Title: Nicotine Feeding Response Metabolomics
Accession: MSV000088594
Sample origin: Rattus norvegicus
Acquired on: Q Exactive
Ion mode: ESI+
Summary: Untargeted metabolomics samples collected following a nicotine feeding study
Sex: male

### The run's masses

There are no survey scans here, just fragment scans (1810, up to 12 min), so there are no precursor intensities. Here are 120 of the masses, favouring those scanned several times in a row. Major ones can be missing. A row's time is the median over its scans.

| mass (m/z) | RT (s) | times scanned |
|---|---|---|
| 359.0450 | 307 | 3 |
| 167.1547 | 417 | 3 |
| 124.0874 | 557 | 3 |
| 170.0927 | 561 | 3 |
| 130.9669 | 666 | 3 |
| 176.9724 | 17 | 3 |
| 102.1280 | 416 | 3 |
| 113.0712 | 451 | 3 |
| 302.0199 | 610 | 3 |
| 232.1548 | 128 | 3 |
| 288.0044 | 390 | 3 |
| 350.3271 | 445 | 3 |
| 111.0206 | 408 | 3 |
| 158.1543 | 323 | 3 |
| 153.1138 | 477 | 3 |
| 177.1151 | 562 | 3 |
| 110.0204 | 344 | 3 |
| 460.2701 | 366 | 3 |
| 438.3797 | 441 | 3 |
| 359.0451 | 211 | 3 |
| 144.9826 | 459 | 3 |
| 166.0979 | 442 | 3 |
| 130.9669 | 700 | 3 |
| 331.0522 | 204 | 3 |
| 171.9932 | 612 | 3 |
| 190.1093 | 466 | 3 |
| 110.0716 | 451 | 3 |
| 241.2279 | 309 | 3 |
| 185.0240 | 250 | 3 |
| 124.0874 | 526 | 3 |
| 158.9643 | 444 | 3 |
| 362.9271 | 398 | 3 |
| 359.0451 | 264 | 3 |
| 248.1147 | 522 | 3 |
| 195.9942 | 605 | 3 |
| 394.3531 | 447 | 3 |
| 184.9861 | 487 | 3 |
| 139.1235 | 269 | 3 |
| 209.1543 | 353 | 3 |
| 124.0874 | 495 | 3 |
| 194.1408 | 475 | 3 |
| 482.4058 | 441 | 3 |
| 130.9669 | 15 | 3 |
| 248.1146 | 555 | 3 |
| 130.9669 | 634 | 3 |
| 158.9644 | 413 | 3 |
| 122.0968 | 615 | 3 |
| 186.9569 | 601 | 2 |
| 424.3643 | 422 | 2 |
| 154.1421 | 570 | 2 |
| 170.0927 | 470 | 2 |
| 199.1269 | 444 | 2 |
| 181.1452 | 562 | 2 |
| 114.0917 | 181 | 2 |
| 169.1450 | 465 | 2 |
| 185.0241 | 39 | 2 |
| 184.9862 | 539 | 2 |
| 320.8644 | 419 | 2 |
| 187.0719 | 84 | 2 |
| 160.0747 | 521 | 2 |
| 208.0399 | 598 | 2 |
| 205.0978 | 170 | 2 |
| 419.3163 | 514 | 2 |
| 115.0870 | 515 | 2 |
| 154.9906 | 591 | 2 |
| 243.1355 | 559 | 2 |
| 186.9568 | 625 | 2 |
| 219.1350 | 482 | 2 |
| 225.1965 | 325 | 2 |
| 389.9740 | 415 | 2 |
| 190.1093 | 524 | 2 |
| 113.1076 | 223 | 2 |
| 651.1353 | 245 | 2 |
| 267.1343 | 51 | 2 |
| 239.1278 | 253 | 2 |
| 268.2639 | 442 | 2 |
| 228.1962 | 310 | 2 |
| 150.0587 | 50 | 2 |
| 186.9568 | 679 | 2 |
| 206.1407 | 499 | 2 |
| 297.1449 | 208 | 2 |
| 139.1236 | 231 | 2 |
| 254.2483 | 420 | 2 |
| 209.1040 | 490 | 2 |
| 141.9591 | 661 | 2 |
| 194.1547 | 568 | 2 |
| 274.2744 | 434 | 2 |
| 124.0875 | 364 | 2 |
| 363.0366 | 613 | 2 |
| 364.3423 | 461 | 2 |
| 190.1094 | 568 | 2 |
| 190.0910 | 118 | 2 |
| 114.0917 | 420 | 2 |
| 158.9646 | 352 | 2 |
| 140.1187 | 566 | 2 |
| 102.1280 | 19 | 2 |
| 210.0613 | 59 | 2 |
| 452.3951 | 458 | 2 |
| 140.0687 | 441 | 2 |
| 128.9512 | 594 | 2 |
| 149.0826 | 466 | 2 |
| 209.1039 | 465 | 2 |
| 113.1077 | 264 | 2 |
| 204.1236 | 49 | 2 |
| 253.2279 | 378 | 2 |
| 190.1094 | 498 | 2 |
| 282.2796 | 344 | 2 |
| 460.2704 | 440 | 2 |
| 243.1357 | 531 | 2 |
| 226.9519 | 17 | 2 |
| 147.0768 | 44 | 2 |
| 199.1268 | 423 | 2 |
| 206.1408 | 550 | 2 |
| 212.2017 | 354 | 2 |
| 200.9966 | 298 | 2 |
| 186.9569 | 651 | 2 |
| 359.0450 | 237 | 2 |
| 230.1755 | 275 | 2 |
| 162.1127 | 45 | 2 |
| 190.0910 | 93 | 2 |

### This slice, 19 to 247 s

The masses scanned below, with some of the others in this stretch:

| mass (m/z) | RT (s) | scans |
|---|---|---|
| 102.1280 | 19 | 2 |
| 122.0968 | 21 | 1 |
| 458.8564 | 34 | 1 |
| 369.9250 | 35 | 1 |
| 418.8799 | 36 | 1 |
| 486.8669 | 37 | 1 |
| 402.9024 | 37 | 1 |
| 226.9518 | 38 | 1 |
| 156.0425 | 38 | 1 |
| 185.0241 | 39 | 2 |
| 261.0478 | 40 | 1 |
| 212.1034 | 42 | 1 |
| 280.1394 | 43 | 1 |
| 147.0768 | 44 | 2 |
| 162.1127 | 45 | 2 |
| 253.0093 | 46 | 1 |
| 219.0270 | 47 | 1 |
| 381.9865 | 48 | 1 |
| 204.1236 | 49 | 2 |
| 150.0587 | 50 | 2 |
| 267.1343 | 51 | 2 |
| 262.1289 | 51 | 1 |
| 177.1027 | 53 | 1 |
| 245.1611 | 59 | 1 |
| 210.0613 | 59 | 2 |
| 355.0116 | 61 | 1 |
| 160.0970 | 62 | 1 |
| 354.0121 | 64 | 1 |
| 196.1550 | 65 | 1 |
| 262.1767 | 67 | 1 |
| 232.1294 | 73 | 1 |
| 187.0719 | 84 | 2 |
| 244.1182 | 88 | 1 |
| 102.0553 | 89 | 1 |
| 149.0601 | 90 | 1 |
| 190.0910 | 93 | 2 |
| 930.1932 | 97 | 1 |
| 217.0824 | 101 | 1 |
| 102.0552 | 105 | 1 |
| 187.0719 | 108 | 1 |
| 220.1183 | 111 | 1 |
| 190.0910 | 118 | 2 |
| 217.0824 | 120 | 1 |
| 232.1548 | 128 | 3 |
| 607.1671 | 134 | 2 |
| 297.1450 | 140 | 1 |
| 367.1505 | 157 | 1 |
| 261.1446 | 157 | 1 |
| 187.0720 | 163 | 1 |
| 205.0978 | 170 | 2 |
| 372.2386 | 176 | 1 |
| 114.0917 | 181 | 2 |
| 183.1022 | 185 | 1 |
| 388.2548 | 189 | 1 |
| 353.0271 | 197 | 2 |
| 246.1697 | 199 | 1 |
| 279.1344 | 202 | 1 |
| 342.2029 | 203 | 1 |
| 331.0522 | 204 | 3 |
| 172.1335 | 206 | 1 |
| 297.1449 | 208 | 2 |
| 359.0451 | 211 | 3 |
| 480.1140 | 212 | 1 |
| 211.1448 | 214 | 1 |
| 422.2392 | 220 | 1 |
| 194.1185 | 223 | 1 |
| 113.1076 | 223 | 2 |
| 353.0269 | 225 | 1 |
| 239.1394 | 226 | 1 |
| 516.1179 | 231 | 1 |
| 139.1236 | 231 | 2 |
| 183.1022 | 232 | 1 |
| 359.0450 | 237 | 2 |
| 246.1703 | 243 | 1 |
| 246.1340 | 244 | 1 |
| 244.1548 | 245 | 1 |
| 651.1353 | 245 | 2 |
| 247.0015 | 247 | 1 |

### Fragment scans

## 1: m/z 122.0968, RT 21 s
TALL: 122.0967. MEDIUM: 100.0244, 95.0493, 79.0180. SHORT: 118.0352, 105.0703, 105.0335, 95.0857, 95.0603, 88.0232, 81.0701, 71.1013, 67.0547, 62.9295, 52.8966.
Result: Ion formula probably C8H12N+. The call may need more than this one scan.

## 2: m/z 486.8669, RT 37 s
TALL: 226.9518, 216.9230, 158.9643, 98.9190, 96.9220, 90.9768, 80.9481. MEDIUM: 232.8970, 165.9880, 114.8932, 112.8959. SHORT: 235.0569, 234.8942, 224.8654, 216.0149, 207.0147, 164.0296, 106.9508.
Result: Reads as inorganic or metal-containing ion.

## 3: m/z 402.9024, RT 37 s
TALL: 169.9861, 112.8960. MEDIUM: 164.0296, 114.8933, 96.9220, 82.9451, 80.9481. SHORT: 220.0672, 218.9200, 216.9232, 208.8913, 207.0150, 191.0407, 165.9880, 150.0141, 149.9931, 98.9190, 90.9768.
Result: Reads as inorganic or metal-containing ion.

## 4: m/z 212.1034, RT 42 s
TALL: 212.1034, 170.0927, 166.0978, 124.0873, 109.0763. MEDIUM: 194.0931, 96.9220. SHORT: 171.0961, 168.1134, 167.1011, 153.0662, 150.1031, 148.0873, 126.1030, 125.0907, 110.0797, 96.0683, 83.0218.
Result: Formula C9H13N3O3, ion [M+H]+. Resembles N-Acetyl-3-methylhistidine (CC(=O)NC(Cc1cncn1C)C(=O)O) but not peak for peak; possibly an isomer.
Peaks: 109.0763 C6H9N2+; 124.0873 C6H10N3+ loss of C3H4O3; 126.1030 C6H12N3+ loss of C3H2O3; 148.0873 C8H10N3+ loss of CH2O2 + H2O; 150.1031 C8H12N3+ loss of CH2O3; 153.0662 C7H9N2O2+ loss of C2H5NO; 166.0978 C8H12N3O+ loss of CH2O2; 168.1134 C8H14N3O+ loss of CO2; 170.0927 C7H12N3O2+ loss of C2H2O; 194.0931 C9H12N3O2+ loss of H2O; 212.1034 C9H14N3O3+ precursor

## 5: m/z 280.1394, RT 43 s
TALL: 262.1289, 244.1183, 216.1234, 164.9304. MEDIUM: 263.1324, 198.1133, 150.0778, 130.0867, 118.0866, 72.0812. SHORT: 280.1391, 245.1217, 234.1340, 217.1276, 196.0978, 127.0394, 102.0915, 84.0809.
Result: C11H22NO7+; most likely C11H21NO7 as [M+H]+. No structure assigned. Likely class: Carboxylic acids and derivatives.
Peaks: 72.0812 C4H10N+; 84.0809 C5H10N+; 102.0915 C5H12NO+; 118.0866 C5H12NO2+; 127.0394 C6H7O3+; 130.0867 C6H12NO2+; 196.0978 C10H14NO3+; 198.1133 C10H16NO3+; 216.1234 C10H18NO4+ loss of CH2O2 + H2O; 234.1340 C10H20NO5+ loss of CH2O2; 244.1183 C11H18NO5+ loss of 2 H2O; 262.1289 C11H20NO6+ loss of H2O; 280.1391 C11H22NO7+ precursor

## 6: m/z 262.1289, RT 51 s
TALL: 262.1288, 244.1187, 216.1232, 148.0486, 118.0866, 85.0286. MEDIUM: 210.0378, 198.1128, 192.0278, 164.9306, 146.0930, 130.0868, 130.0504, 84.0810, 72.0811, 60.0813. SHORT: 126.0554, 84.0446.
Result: acylcarnitine; CAR 4:1;O2; C11H19NO6; [M+H]+.
Peaks: 60.0813 C3H10N+; 72.0811 C4H10N+; 84.0446 C4H6NO+; 84.0810 C5H10N+; 85.0286 C4H5O2+; 118.0866 C5H12NO2+; 126.0554 C6H8NO2+; 130.0504 C5H8NO3+; 130.0868 C6H12NO2+; 198.1128 C10H16NO3+ loss of CH2O2 + H2O; 216.1232 C10H18NO4+ loss of CH2O2; 244.1187 C11H18NO5+ loss of H2O; 262.1288 C11H20NO6+ precursor

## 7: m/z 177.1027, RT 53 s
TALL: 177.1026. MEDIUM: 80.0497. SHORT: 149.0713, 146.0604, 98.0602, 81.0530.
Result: C10H12N2O, seen as [M+H]+; assigned to cotinine, CN1C(=O)CCC1c1cccnc1. Likely class: Pyridines and derivatives.
Peaks: 80.0497 C5H6N+ loss of C5H7NO; 98.0602 C5H8NO+ loss of C5H5N; 146.0604 C9H8NO+ loss of CH5N; 177.1026 C10H13N2O+ precursor
Chance of each structure for C10H12N2O [M+H]+: 0.95 cotinine, CN1C(=O)CCC1c1cccnc1; 0.05 other

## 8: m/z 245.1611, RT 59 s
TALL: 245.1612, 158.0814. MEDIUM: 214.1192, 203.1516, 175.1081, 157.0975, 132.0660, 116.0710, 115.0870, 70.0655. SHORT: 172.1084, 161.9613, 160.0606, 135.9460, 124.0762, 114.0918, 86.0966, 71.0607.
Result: C10H21N4O3+; most likely C10H20N4O3 as [M+H]+. No structure assigned. Likely class: Carboxylic acids and derivatives.
Peaks: 70.0655 C4H8N+; 71.0607 C3H7N2+; 86.0966 C5H12N+; 114.0918 C6H12NO+; 115.0870 C5H11N2O+; 116.0710 C5H10NO2+; 124.0762 C7H10NO+; 132.0660 C5H10NO3+; 157.0975 C7H13N2O2+ loss of C3H8N2O; 158.0814 C7H12NO3+ loss of C3H9N3; 172.1084 C7H14N3O2+ loss of C3H7NO; 175.1081 C7H15N2O3+ loss of C3H6N2; 203.1516 C8H19N4O2+ loss of C2H2O; 214.1192 C9H16N3O3+ loss of CH5N; 245.1612 C10H21N4O3+ precursor
Chance of each structure for C10H20N4O3 [M+H]+: 0.23 CN=C(NC)NCCCC(NC(C)=O)C(=O)O (in silico); 0.77 other

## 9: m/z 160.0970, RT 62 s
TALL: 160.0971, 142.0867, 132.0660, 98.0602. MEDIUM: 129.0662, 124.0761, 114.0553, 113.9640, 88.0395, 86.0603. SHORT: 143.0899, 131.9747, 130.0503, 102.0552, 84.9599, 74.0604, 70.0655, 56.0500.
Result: C7H14NO3+; most likely C7H13NO3 as [M+H]+. No structure assigned.
Peaks: 56.0500 C3H6N+; 70.0655 C4H8N+ loss of C3H6O3; 74.0604 C3H8NO+ loss of C4H6O2; 86.0603 C4H8NO+ loss of C3H6O2; 88.0395 C3H6NO2+ loss of C4H8O; 98.0602 C5H8NO+ loss of C2H6O2; 102.0552 C4H8NO2+ loss of C3H6O; 114.0553 C5H8NO2+ loss of C2H6O; 124.0761 C7H10NO+ loss of 2 H2O; 130.0503 C5H8NO3+ loss of C2H6; 132.0660 C5H10NO3+ loss of C2H4; 142.0867 C7H12NO2+ loss of H2O; 160.0971 C7H14NO3+ precursor
Chance of each structure for C7H13NO3 [M+H]+: 0.10 1-(2,3-dihydroxypropyl)pyrrolidin-2-one, O=C1CCCN1CC(O)CO (in silico); 0.90 other

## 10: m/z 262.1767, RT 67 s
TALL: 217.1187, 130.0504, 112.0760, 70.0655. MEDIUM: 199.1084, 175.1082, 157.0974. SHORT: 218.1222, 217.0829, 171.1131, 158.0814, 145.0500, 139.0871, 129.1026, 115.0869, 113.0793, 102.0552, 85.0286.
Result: The ion is C11H24N3O4+. Likely class: Carboxylic acids and derivatives.
Peaks: 70.0655 C4H8N+; 85.0286 C4H5O2+; 112.0760 C6H10NO+; 115.0869 C5H11N2O+; 129.1026 C6H13N2O+; 130.0504 C5H8NO3+; 157.0974 C7H13N2O2+; 171.1131 C8H15N2O2+ loss of C3H9NO2; 175.1082 C7H15N2O3+ loss of C4H9NO; 199.1084 C9H15N2O3+; 217.1187 C9H17N2O4+ loss of C2H7N
Chance of each structure for C11H20N2O4 [M+NH4]+: 0.14 CCCC(=O)NCCCC(NC(C)=O)C(=O)O; 0.07 CCCC(=O)NC(CCCNC(C)=O)C(=O)O (in silico); 0.79 other

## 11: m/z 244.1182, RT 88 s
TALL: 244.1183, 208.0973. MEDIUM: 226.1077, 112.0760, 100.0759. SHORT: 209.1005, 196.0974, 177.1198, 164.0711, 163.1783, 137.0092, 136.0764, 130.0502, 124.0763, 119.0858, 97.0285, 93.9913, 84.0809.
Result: The ion is C11H18NO5+. Likely class: Organooxygen compounds.
Peaks: 84.0809 C5H10N+; 97.0285 C5H5O2+; 100.0759 C5H10NO+; 112.0760 C6H10NO+; 119.0858 C9H11+; 124.0763 C7H10NO+; 130.0502 C5H8NO3+; 136.0764 C8H10NO+; 164.0711 C9H10NO2+; 196.0974 C10H14NO3+ loss of CH4O2; 208.0973 C11H14NO3+ loss of 2 H2O; 226.1077 C11H16NO4+ loss of H2O; 244.1183 C11H18NO5+ precursor
Chance of each structure for C11H19NO6 [M+H-H2O]+: 0.09 O=C1CCCCN1CC1(O)OC(CO)C(O)C1O (in silico); 0.04 O=C1CCCCN1CC1(O)OCC(O)C(O)C1O (in silico); 0.87 other

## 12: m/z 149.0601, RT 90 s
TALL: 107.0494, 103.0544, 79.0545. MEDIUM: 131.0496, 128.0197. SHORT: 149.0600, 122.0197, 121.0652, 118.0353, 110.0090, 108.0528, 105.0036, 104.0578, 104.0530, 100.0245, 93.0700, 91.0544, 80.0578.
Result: C9H9O2+; most likely C9H8O2 as [M+H]+. No structure assigned.
Peaks: 79.0545 C6H7+ loss of C3H2O2; 93.0700 C7H9+ loss of C2O2; 103.0544 C8H7+ loss of CH2O2; 107.0494 C7H7O+ loss of C2H2O; 121.0652 C8H9O+ loss of CO; 131.0496 C9H7O+ loss of H2O; 149.0600 C9H9O2+ precursor

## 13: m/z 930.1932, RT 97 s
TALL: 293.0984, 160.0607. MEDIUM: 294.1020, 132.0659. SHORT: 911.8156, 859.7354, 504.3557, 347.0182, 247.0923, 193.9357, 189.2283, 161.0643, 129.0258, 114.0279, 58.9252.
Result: Low-mass fragments fit 160.0607 C6H10NO4+, 132.0659 C5H10NO3+.

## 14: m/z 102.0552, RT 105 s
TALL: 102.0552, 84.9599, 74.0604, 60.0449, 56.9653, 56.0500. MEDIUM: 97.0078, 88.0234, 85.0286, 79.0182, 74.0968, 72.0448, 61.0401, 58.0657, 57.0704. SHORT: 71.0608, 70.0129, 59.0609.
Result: The ion is C4H8NO2+. Possibly formed in the source.
Peaks: 56.0500 C3H6N+ loss of CH2O2; 58.0657 C3H8N+ loss of CO2; 60.0449 C2H6NO+ loss of C2H2O; 72.0448 C3H6NO+ loss of CH2O; 74.0604 C3H8NO+ loss of CO; 85.0286 C4H5O2+ loss of NH3; 102.0552 C4H8NO2+ precursor

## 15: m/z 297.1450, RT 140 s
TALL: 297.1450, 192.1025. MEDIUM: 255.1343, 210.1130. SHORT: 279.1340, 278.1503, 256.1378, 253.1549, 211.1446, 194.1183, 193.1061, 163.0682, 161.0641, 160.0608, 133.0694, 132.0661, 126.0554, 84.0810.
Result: C14H21N2O5+; most likely C14H20N2O5 as [M+H]+. No structure assigned. Likely class: Carboxylic acids and derivatives.
Peaks: 126.0554 C6H8NO2+; 192.1025 C11H14NO2+; 194.1183 C11H16NO2+; 210.1130 C11H16NO3+ loss of C3H5NO2; 255.1343 C12H19N2O4+ loss of C2H2O; 279.1340 C14H19N2O4+ loss of H2O; 297.1450 C14H21N2O5+ precursor
Chance of each structure for C14H20N2O5 [M+H]+: 0.10 CC(=O)NC(CCCCn1cc(O)c(=O)cc1C)C(=O)O (in silico); 0.05 CC(=O)NC(CCCCn1ccc(=O)c(O)c1C)C(=O)O (in silico); 0.03 CC(=O)NC(CCCCNCC(=O)c1ccco1)C(=O)O (in silico); 0.82 other

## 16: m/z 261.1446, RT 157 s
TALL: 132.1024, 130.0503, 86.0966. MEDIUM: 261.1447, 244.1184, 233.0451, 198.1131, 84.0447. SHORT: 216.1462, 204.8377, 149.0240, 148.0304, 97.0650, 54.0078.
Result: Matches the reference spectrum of gamma-Glutamylleucine. Formula C11H20N2O5, ion [M+H]+, structure CC(C)CC(N=C(O)CCC(N)C(=O)O)C(=O)O. No standard was run, so an isomer is possible. Class: Organic acids and derivatives / Carboxylic acids and derivatives.
Peaks: 84.0447 C4H6NO+; 86.0966 C5H12N+; 130.0503 C5H8NO3+; 132.1024 C6H14NO2+; 198.1131 C10H16NO3+ loss of CH5NO2; 244.1184 C11H18NO5+ loss of NH3; 261.1447 C11H21N2O5+ precursor

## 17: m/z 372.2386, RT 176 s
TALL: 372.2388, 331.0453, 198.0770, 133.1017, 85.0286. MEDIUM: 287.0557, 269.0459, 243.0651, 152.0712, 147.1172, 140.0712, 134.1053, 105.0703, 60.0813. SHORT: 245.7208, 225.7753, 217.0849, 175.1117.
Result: acylcarnitine; CAR 12:2;O2; C19H33NO6; [M+H]+. The places of the oxygens and of any double bond are not determined.
Peaks: 60.0813 C3H10N+; 85.0286 C4H5O2+; 105.0703 C8H9+; 133.1017 C10H13+; 140.0712 C7H10NO2+; 147.1172 C11H15+; 152.0712 C8H10NO2+; 175.1117 C12H15O+; 198.0770 C9H12NO4+; 372.2388 C19H34NO6+ precursor

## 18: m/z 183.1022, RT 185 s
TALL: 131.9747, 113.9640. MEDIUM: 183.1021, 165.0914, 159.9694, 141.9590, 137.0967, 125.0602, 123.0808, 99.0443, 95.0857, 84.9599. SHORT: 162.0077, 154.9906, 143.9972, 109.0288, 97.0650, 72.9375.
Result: Ion formula probably C10H15O3+. Much of the strong signal is not assigned to this ion.

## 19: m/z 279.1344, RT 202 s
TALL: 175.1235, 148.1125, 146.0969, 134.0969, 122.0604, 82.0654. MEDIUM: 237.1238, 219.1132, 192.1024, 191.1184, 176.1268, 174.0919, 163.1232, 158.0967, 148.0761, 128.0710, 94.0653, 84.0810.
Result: Ion formula probably C14H19N2O4+.
Peaks: 82.0654 C5H8N+; 84.0810 C5H10N+; 94.0653 C6H8N+; 122.0604 C7H8NO+; 128.0710 C6H10NO2+; 134.0969 C9H12N+; 146.0969 C10H12N+; 148.0761 C9H10NO+; 148.1125 C10H14N+; 158.0967 C11H12N+; 163.1232 C10H15N2+; 174.0919 C11H12NO+; 175.1235 C11H15N2+; 191.1184 C11H15N2O+ loss of C3H4O3; 192.1024 C11H14NO2+ loss of C3H5NO2; 219.1132 C12H15N2O2+ loss of C2H4O2; 237.1238 C12H17N2O3+ loss of C2H2O

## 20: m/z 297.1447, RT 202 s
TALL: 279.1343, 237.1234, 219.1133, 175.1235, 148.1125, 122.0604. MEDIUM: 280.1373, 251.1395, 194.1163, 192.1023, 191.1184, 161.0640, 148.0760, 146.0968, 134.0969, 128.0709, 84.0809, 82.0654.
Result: C14H21N2O5+; most likely C14H20N2O5 as [M+H]+. No structure assigned.
Peaks: 82.0654 C5H8N+; 84.0809 C5H10N+; 122.0604 C7H8NO+; 128.0709 C6H10NO2+; 134.0969 C9H12N+; 146.0968 C10H12N+; 148.0760 C9H10NO+; 148.1125 C10H14N+; 175.1235 C11H15N2+; 191.1184 C11H15N2O+; 192.1023 C11H14NO2+; 219.1133 C12H15N2O2+ loss of C2H6O3; 237.1234 C12H17N2O3+ loss of C2H4O2; 251.1395 C13H19N2O3+ loss of CH2O2; 279.1343 C14H19N2O4+ loss of H2O
Chance of each structure for C14H20N2O5 [M+H]+: 0.07 CC(=O)NC(CCCCn1c(C=O)ccc1CO)C(=O)O (in silico); 0.03 CC(=O)OCc1ccc(C=O)n1CCCCC(N)C(=O)O (in silico); 0.90 other

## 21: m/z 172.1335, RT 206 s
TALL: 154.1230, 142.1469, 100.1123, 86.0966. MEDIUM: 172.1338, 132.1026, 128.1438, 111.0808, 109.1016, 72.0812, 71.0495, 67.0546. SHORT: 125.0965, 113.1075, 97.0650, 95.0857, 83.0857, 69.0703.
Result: The ion is C9H18NO2+.
Peaks: 67.0546 C5H7+; 69.0703 C5H9+; 71.0495 C4H7O+; 72.0812 C4H10N+; 83.0857 C6H11+ loss of C3H7NO2; 86.0966 C5H12N+ loss of C4H6O2; 95.0857 C7H11+ loss of C2H7NO2; 97.0650 C6H9O+ loss of C3H9NO; 100.1123 C6H14N+ loss of C3H4O2; 109.1016 C8H13+ loss of CH5NO2; 111.0808 C7H11O+ loss of C2H7NO; 125.0965 C8H13O+ loss of CH5NO; 128.1438 C8H18N+ loss of CO2; 132.1026 C6H14NO2+ loss of C3H4; 154.1230 C9H16NO+ loss of H2O; 172.1338 C9H18NO2+ precursor

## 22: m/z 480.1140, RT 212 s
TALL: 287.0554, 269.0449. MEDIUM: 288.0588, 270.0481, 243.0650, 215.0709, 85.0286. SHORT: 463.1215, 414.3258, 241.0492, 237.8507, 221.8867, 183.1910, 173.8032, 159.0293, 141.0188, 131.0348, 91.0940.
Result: C21H22NO12+; most likely C21H18O12 as [M+NH4]+. No structure assigned.
Peaks: 85.0286 C4H5O2+; 131.0348 C5H7O4+; 141.0188 C6H5O4+; 159.0293 C6H7O5+; 215.0709 C13H11O3+; 241.0492 C14H9O4+; 243.0650 C14H11O4+; 269.0449 C15H9O5+; 287.0554 C15H11O6+

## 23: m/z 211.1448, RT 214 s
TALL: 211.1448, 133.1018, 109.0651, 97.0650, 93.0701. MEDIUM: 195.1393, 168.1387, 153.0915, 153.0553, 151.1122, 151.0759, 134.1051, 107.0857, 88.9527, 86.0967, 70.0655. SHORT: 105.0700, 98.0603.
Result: The ion is C11H19N2O2+. A better scan would help confirm this.
Peaks: 70.0655 C4H8N+; 86.0967 C5H12N+; 93.0701 C7H9+; 97.0650 C6H9O+; 98.0603 C5H8NO+; 105.0700 C8H9+; 107.0857 C8H11+; 109.0651 C7H9O+; 133.1018 C10H13+ loss of CH6N2O2; 151.0759 C9H11O2+ loss of C2H8N2; 151.1122 C10H15O+ loss of CH4N2O; 153.0915 C9H13O2+ loss of C2H6N2; 168.1387 C10H18NO+ loss of HNCO; 211.1448 C11H19N2O2+ precursor
Chance of each structure for C11H18N2O2 [M+H]+: 0.25 Cyclo(proline-leucine), CC(C)CC1NC(=O)C2CCCN2C1=O; 0.75 other

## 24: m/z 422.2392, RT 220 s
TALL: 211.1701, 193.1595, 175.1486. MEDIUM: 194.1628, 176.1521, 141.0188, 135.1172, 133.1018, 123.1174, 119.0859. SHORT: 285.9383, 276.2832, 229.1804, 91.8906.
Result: C19H36NO9+; most likely C19H32O9 as [M+NH4]+. No structure assigned.
Peaks: 119.0859 C9H11+; 123.1174 C9H15+; 133.1018 C10H13+; 135.1172 C10H15+; 141.0188 C6H5O4+; 175.1486 C13H19+; 193.1595 C13H21O+; 211.1701 C13H23O2+; 229.1804 C13H25O3+

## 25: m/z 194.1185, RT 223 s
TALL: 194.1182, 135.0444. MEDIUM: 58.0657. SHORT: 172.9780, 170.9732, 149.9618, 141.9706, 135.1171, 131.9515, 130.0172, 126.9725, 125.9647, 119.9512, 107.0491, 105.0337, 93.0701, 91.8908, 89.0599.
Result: The ion is C11H16NO2+.
Peaks: 58.0657 C3H8N+; 93.0701 C7H9+; 105.0337 C7H5O+ loss of C4H11NO; 107.0491 C7H7O+ loss of C4H9NO; 135.0444 C8H7O2+ loss of C3H9N; 135.1171 C10H15+ loss of CHNO2; 194.1182 C11H16NO2+ precursor
Chance of each structure: 0.22 (3-carboxyphenyl)methyl-trimethylazanium, C[N+](C)(C)Cc1cccc(C(=O)O)c1 as [M]+; 0.17 (4-carboxyphenyl)methyl-trimethylazanium, C[N+](C)(C)Cc1ccc(C(=O)O)cc1 as [M]+; 0.11 1,3-Benzodioxolylbutanamine, CCC(N)Cc1ccc2c(c1)OCO2 as [M+H]+; 0.03 C[N+](C)(C)CC(=O)c1ccc(O)cc1 as [M]+ (in silico); 0.47 other

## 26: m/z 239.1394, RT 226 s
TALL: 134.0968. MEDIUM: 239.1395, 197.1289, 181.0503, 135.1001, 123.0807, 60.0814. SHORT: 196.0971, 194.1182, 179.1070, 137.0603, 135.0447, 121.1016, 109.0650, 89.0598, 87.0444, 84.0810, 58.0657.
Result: The ion is C12H19N2O3+. Another ion of the same compound would help confirm this.
Peaks: 58.0657 C3H8N+; 60.0814 C3H10N+; 84.0810 C5H10N+; 87.0444 C4H7O2+; 109.0650 C7H9O+; 121.1016 C9H13+; 123.0807 C8H11O+; 134.0968 C9H12N+; 135.0447 C8H7O2+; 137.0603 C8H9O2+; 179.1070 C11H15O2+ loss of CH4N2O; 194.1182 C11H16NO2+ loss of CH3NO; 196.0971 C10H14NO3+ loss of C2H5N; 197.1289 C10H17N2O2+ loss of C2H2O; 239.1395 C12H19N2O3+ precursor

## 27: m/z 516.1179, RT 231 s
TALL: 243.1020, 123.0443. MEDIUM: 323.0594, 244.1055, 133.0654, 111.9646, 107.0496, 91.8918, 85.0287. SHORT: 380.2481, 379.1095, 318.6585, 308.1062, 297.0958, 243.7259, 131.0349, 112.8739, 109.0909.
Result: C21H26NO12S+; most likely C21H22O12S as [M+NH4]+. No structure assigned.
Peaks: 85.0287 C4H5O2+; 107.0496 C7H7O+; 123.0443 C7H7O2+; 131.0349 C5H7O4+; 133.0654 C9H9O+; 243.1020 C15H15O3+; 297.0958 C18H17O2S+; 323.0594 C15H15O6S+

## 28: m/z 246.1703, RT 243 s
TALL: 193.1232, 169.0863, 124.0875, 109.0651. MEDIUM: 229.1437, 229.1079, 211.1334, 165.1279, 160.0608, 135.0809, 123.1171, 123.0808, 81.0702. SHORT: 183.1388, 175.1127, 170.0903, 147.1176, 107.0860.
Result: The ion is C12H24NO4+.
Peaks: 81.0702 C6H9+; 107.0860 C8H11+; 109.0651 C7H9O+; 123.0808 C8H11O+; 123.1171 C9H15+; 135.0809 C9H11O+; 147.1176 C11H15+; 160.0608 C6H10NO4+ loss of C6H14; 165.1279 C11H17O+; 169.0863 C9H13O3+; 175.1127 C12H15O+; 183.1388 C11H19O2+ loss of CH5NO2; 193.1232 C12H17O2+ loss of 2 H2O + NH3; 211.1334 C12H19O3+ loss of H2O + NH3; 229.1437 C12H21O4+ loss of NH3

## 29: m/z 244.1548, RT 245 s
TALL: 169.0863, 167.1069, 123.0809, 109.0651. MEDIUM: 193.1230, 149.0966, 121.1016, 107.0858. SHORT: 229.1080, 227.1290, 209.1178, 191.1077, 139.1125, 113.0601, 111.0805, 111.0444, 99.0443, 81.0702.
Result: The ion is C12H22NO4+.
Peaks: 81.0702 C6H9+; 99.0443 C5H7O2+; 107.0858 C8H11+; 109.0651 C7H9O+; 111.0444 C6H7O2+; 111.0805 C7H11O+; 113.0601 C6H9O2+; 121.1016 C9H13+; 123.0809 C8H11O+; 139.1125 C9H15O+; 149.0966 C10H13O+; 167.1069 C10H15O2+ loss of C2H7NO2; 169.0863 C9H13O3+ loss of C3H9NO; 191.1077 C12H15O2+ loss of 2 H2O + NH3; 209.1178 C12H17O3+ loss of H2O + NH3; 227.1290 C12H19O4+ loss of NH3

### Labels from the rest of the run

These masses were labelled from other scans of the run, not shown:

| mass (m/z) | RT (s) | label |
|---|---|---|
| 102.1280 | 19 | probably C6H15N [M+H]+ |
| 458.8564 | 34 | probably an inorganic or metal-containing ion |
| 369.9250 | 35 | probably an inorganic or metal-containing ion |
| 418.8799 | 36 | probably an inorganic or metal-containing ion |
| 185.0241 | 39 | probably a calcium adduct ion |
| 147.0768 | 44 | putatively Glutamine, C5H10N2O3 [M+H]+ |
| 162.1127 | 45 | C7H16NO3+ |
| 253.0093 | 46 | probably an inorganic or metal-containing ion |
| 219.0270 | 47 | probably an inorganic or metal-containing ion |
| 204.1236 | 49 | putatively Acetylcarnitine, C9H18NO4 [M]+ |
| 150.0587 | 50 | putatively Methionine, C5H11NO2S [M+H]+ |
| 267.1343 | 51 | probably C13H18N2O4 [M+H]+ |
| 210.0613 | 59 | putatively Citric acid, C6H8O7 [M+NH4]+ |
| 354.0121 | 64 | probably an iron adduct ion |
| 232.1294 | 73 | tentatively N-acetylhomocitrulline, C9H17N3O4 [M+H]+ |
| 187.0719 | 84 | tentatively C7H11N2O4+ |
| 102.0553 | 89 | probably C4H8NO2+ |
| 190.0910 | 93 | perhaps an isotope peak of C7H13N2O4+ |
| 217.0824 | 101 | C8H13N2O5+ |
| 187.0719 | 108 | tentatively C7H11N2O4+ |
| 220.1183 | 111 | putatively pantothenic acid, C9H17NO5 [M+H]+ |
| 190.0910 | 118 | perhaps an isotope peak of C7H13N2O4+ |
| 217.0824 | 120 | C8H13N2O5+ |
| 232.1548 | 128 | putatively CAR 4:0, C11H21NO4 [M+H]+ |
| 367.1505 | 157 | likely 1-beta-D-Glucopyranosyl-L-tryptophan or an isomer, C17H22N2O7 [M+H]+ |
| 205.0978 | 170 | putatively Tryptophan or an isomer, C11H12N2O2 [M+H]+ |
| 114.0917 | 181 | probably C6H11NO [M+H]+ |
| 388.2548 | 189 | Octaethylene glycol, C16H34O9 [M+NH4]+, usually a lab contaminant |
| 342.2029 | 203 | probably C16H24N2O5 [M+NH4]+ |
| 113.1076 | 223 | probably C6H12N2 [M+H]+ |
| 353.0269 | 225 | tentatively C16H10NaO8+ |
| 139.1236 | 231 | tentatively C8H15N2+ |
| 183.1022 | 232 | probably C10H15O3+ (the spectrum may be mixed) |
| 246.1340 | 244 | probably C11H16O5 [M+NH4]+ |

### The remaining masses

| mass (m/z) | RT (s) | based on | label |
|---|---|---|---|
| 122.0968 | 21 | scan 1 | tentatively C8H12N+ |
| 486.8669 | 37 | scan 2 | probably an inorganic or metal-containing ion |
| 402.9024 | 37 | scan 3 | probably an inorganic or metal-containing ion |
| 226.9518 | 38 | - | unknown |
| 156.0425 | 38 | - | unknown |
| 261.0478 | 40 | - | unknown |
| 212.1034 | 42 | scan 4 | tentatively N-Acetyl-3-methylhistidine or an isomer, C9H13N3O3 [M+H]+ |
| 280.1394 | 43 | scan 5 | probably C11H21NO7 [M+H]+ |
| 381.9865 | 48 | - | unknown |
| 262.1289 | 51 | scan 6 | CAR 4:1;O2, C11H19NO6 [M+H]+ |
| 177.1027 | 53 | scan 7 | cotinine, C10H12N2O [M+H]+ |
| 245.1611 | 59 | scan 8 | probably C10H20N4O3 [M+H]+ |
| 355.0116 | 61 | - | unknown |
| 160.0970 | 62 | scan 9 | probably C7H13NO3 [M+H]+ |
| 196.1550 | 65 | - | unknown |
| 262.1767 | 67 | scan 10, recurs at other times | C11H24N3O4+ (perhaps background, or a peak's tail) |
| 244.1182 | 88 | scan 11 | C11H18NO5+ |
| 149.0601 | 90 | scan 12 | probably C9H8O2 [M+H]+ |
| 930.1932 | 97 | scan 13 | unknown |
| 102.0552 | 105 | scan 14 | C4H8NO2+ |
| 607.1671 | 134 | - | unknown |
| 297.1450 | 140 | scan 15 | probably C14H20N2O5 [M+H]+ |
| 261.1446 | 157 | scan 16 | putatively gamma-Glutamylleucine or an isomer, C11H20N2O5 [M+H]+ |
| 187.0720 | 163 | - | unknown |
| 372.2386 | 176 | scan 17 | CAR 12:2;O2, C19H33NO6 [M+H]+ |
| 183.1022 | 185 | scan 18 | tentatively C10H15O3+ (the spectrum may be mixed) |
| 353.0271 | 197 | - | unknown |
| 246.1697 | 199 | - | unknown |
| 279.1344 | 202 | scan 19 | tentatively C14H19N2O4+ |
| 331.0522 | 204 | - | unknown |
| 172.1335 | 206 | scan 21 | C9H18NO2+ |
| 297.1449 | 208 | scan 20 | probably C14H20N2O5 [M+H]+ |
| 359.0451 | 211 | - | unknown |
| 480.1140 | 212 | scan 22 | probably C21H18O12 [M+NH4]+ |
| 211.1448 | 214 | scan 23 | probably C11H19N2O2+ |
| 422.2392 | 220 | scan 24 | probably C19H32O9 [M+NH4]+ |
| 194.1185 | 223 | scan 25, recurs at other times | C11H16NO2+ (perhaps background, or a peak's tail) |
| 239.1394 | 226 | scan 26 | probably C12H19N2O3+ |
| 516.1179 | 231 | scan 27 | probably C21H22O12S [M+NH4]+ |
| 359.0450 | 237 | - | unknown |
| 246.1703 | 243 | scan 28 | C12H24NO4+ |
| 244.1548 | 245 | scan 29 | C12H22NO4+ |
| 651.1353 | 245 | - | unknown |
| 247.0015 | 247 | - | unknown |